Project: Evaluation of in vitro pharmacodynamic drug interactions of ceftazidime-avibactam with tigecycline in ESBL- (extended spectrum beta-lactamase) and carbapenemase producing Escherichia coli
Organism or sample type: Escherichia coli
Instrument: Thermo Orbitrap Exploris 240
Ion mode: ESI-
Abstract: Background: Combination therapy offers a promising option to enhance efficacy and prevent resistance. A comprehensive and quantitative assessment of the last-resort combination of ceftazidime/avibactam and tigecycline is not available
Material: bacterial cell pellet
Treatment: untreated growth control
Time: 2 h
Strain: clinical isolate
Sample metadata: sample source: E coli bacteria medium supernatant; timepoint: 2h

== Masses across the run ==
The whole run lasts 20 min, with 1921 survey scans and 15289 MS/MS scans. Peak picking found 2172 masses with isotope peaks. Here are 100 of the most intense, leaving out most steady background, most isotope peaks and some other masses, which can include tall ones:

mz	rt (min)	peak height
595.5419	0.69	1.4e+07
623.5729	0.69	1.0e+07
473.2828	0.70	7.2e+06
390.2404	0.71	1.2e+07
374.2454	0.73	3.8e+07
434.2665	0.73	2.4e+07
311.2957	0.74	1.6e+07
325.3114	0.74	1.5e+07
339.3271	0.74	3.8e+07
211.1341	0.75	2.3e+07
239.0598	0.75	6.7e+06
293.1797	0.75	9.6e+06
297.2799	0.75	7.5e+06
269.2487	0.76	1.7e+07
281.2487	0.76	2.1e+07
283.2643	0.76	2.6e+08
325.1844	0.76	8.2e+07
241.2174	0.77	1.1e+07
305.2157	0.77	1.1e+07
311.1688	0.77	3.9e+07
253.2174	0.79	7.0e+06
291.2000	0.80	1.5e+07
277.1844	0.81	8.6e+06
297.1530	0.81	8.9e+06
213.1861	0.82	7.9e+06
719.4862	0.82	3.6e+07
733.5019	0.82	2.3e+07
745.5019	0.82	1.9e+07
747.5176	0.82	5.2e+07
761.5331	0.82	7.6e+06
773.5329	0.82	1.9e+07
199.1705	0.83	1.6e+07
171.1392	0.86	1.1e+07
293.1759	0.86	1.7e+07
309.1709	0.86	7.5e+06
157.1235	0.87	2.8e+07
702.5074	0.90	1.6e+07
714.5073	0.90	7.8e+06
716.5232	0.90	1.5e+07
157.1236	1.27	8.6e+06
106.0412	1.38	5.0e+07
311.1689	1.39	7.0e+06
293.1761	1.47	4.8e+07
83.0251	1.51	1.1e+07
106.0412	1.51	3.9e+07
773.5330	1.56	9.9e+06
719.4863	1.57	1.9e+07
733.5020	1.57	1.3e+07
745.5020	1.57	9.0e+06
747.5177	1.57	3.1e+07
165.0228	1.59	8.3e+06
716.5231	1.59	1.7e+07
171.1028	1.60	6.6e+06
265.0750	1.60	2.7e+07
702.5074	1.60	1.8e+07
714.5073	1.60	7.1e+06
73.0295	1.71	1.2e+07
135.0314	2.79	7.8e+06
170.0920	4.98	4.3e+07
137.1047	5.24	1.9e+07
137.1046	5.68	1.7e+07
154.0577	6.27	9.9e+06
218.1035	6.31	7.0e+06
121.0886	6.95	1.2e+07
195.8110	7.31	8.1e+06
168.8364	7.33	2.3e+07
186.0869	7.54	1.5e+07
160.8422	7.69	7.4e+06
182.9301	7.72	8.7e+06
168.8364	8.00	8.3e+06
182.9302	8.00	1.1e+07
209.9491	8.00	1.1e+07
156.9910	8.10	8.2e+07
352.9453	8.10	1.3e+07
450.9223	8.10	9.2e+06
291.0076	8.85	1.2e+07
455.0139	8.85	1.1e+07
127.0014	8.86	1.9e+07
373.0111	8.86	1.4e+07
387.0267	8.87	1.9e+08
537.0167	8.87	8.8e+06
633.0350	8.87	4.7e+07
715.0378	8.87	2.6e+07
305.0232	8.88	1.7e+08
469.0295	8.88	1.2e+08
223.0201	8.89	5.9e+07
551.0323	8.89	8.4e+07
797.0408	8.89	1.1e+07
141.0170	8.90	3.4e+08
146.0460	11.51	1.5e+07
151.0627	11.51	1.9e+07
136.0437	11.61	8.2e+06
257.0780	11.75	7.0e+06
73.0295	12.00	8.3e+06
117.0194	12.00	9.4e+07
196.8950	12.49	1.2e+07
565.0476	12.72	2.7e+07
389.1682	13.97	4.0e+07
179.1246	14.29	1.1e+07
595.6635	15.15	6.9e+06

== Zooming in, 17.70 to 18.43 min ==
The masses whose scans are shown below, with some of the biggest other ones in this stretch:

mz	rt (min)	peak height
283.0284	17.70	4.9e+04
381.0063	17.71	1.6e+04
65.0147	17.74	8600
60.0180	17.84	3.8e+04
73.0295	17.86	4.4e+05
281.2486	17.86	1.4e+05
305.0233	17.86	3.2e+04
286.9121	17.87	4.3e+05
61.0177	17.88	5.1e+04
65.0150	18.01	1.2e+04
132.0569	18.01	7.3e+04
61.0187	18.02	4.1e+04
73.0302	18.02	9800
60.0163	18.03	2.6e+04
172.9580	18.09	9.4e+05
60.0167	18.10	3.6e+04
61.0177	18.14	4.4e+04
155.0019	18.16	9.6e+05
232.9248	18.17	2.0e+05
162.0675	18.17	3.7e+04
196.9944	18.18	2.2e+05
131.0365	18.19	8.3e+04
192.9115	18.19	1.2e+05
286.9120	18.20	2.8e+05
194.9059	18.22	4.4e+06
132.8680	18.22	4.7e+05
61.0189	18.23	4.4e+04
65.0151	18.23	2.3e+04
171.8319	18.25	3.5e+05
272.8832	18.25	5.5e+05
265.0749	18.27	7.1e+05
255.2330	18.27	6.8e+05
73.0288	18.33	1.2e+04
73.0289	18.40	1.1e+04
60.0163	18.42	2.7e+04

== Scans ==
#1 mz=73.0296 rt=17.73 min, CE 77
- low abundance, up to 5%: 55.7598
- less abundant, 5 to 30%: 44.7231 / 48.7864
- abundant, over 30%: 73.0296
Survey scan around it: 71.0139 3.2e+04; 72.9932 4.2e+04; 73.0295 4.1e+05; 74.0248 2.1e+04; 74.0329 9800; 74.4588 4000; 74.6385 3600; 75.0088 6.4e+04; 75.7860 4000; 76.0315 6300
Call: Composition C3H5O2-; not identified further. A better scan would help confirm this.

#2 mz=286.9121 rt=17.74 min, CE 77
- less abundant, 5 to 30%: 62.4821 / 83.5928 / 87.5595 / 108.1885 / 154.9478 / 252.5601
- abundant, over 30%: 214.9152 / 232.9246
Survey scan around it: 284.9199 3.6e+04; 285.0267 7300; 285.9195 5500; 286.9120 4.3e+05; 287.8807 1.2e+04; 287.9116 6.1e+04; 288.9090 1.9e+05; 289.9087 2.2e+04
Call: Likely inorganic or metal-containing ion. A better scan would help confirm this.

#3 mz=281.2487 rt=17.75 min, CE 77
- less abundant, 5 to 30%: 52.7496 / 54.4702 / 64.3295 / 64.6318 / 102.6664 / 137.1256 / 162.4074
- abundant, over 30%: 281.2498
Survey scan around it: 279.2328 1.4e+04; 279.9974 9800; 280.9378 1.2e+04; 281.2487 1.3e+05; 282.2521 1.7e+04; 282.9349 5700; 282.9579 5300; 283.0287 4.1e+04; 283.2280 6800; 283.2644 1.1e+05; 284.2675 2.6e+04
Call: Composition C18H33O2-; not identified further. A better scan would help confirm this.

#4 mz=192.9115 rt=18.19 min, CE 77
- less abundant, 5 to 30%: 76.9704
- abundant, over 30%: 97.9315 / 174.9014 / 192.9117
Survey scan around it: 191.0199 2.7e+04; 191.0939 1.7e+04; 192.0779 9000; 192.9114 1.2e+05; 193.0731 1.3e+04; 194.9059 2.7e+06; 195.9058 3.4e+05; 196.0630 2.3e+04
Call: Likely inorganic or metal-containing ion. A better scan would help confirm this.

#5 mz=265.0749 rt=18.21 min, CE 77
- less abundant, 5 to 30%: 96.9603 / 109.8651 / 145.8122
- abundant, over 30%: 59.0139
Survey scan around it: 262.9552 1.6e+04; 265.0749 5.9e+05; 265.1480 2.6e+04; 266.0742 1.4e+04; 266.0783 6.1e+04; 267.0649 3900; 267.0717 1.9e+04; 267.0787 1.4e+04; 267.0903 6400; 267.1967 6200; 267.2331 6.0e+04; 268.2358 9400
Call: Fragment formulas: 96.9603 HO4S-, 59.0139 C2H3O2-. Best ion formula, uncertain: C10H17O6S-.

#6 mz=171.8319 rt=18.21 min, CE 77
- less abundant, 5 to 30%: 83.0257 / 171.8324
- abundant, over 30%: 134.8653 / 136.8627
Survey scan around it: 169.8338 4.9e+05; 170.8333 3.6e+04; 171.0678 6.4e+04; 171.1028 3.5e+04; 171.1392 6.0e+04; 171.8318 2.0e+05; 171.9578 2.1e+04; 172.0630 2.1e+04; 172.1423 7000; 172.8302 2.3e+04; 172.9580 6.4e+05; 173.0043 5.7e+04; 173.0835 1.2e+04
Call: Likely inorganic or metal-containing ion. A better scan would help confirm this.

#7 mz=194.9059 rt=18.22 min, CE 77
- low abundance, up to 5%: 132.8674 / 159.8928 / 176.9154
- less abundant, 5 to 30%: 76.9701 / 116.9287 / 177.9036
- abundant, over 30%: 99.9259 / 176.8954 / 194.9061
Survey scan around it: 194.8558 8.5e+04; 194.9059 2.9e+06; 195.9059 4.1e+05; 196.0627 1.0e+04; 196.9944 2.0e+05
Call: Likely inorganic or metal-containing ion.

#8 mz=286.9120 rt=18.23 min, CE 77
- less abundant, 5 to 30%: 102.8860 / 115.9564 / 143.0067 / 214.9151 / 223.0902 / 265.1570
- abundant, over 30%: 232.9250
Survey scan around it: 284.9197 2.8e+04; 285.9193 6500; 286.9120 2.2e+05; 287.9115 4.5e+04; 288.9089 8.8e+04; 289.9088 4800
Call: Likely inorganic or metal-containing ion. A better scan would help confirm this.

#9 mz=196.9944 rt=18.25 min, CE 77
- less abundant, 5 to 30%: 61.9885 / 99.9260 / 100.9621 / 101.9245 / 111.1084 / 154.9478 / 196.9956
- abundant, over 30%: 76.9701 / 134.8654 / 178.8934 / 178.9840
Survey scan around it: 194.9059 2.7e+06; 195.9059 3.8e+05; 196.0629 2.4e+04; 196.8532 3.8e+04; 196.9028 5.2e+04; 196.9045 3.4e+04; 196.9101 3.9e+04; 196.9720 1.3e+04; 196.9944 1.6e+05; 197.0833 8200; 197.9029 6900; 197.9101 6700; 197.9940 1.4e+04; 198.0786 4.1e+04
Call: Likely inorganic or metal-containing ion. The spectrum may be mixed.

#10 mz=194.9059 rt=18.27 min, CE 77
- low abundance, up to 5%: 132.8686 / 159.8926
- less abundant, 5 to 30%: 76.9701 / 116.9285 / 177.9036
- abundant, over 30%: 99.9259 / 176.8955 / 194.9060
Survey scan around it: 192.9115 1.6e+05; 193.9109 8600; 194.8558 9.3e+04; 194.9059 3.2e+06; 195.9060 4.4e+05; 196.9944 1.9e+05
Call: Likely inorganic or metal-containing ion.

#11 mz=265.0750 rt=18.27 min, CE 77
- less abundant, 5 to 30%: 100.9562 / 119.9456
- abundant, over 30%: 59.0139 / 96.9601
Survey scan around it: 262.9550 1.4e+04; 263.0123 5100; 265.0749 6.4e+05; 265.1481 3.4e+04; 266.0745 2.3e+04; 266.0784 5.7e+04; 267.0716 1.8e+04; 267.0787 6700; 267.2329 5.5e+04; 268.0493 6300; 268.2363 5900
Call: Assigned ions: 96.9601 HO4S-, 59.0139 C2H3O2-. Best ion formula, uncertain: C10H17O6S-.

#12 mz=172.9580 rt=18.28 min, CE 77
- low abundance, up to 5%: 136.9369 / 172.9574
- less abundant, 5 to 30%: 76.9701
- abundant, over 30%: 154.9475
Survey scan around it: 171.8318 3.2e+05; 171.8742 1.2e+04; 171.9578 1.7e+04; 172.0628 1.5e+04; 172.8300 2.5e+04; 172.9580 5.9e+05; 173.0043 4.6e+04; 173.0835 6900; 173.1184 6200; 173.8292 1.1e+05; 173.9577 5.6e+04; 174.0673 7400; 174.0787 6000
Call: Mass differences fit H2O to 154.9475. Best ion formula, uncertain: C2H5O5S2-. A better scan would help confirm this.

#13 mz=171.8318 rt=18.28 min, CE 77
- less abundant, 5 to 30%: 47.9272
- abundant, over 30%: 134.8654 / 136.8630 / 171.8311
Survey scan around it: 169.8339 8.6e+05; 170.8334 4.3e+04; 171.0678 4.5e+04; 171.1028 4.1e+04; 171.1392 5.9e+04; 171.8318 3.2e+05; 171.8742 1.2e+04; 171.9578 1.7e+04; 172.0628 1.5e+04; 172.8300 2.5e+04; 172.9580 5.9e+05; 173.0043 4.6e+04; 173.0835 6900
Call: Likely inorganic or metal-containing ion. A better scan would help confirm this.

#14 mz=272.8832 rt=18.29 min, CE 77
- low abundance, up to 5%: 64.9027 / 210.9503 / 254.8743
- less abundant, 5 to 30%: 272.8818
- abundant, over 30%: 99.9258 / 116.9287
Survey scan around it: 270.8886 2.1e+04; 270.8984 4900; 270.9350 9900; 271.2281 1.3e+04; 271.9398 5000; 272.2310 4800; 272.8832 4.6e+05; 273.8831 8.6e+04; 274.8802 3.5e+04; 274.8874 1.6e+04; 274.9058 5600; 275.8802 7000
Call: Likely inorganic or metal-containing ion. A better scan would help confirm this.

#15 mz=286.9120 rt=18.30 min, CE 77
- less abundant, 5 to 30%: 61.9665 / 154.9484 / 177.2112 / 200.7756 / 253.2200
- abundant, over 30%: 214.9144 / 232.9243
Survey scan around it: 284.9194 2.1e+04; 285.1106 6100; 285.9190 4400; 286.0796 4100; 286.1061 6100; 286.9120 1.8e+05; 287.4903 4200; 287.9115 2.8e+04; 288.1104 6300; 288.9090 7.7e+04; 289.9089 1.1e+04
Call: Likely inorganic or metal-containing ion. A better scan would help confirm this.

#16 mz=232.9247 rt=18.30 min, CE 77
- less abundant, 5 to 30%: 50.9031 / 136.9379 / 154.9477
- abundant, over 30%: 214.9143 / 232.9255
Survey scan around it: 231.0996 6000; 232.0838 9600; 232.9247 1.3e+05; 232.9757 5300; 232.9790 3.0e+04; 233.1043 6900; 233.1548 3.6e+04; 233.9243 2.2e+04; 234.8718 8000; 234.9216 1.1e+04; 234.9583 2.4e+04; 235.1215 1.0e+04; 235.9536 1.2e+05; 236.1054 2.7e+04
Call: Likely inorganic or metal-containing ion.

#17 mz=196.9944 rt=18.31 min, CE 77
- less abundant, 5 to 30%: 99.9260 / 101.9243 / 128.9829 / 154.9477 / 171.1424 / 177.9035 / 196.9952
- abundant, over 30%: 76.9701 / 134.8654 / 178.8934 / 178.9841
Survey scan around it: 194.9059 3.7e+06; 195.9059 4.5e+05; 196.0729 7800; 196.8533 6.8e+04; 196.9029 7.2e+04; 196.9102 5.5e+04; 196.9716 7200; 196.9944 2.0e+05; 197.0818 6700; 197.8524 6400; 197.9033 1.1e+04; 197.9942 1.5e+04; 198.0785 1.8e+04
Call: Likely inorganic or metal-containing ion. The spectrum may be mixed.

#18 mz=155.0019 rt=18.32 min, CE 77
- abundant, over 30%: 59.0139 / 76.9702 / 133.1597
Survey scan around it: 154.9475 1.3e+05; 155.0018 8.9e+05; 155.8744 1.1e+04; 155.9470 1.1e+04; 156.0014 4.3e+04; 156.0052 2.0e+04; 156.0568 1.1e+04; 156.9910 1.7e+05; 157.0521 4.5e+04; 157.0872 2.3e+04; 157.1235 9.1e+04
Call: Fragments: 76.9702 CHO2S-, 59.0139 C2H3O2-. Best ion formula, uncertain: C3H7O5S-.
Structure candidates for C3H8O5S [M-H]-, most likely first: methyl 2,2-dihydroxyethanesulfonate, COS(=O)(=O)CC(O)O: 14%; something else: 86%

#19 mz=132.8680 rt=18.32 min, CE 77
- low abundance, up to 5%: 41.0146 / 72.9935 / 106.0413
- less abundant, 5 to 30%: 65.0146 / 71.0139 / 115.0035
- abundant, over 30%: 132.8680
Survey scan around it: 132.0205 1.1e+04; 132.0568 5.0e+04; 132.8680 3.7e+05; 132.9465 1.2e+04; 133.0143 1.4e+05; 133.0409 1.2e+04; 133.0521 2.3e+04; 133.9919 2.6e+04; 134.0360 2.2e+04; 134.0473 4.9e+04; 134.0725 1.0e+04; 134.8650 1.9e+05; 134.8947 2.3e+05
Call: No formula scored well. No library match.

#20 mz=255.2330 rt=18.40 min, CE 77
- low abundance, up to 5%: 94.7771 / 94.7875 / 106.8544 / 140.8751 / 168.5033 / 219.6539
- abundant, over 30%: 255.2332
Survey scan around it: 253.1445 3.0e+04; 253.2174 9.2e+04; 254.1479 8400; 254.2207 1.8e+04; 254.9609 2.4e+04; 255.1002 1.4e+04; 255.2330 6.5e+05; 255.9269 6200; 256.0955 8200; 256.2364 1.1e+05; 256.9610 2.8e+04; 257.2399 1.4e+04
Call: Composition C16H31O2-; not identified further. A better scan would help confirm this.

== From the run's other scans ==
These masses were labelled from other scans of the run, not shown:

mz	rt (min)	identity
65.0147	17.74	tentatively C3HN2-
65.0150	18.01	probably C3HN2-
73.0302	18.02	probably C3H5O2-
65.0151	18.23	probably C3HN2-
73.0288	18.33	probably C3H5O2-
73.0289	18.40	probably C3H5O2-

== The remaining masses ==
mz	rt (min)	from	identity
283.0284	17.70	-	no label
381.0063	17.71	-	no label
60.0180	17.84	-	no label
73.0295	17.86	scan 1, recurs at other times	probably C3H5O2- (perhaps background, or a peak's tail)
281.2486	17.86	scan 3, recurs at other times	probably C18H33O2- (perhaps background, or a peak's tail)
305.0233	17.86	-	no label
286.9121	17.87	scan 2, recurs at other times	probably an inorganic or metal-containing ion (perhaps background, or a peak's tail)
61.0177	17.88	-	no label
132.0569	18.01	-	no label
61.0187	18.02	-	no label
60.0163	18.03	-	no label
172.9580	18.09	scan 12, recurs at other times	tentatively C2H5O5S2- (perhaps background, or a peak's tail)
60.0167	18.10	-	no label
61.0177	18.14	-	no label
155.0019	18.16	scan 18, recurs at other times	tentatively C3H7O5S- (perhaps background, or a peak's tail)
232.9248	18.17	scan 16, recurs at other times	probably an inorganic or metal-containing ion (perhaps background, or a peak's tail)
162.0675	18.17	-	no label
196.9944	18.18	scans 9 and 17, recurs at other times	probably an inorganic or metal-containing ion (perhaps background, or a peak's tail)
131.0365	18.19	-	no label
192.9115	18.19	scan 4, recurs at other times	probably an inorganic or metal-containing ion (perhaps background, or a peak's tail)
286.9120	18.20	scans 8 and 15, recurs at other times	probably an inorganic or metal-containing ion (perhaps background, or a peak's tail)
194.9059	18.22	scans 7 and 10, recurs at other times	probably an inorganic or metal-containing ion (perhaps background, or a peak's tail)
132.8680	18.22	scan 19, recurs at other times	no label (perhaps background, or a peak's tail)
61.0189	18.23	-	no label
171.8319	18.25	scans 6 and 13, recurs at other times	probably an inorganic or metal-containing ion (perhaps background, or a peak's tail)
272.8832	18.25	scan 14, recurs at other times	probably an inorganic or metal-containing ion (perhaps background, or a peak's tail)
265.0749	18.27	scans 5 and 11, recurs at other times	tentatively C10H17O6S- (perhaps background, or a peak's tail)
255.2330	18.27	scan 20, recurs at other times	probably C16H31O2- (perhaps background, or a peak's tail)
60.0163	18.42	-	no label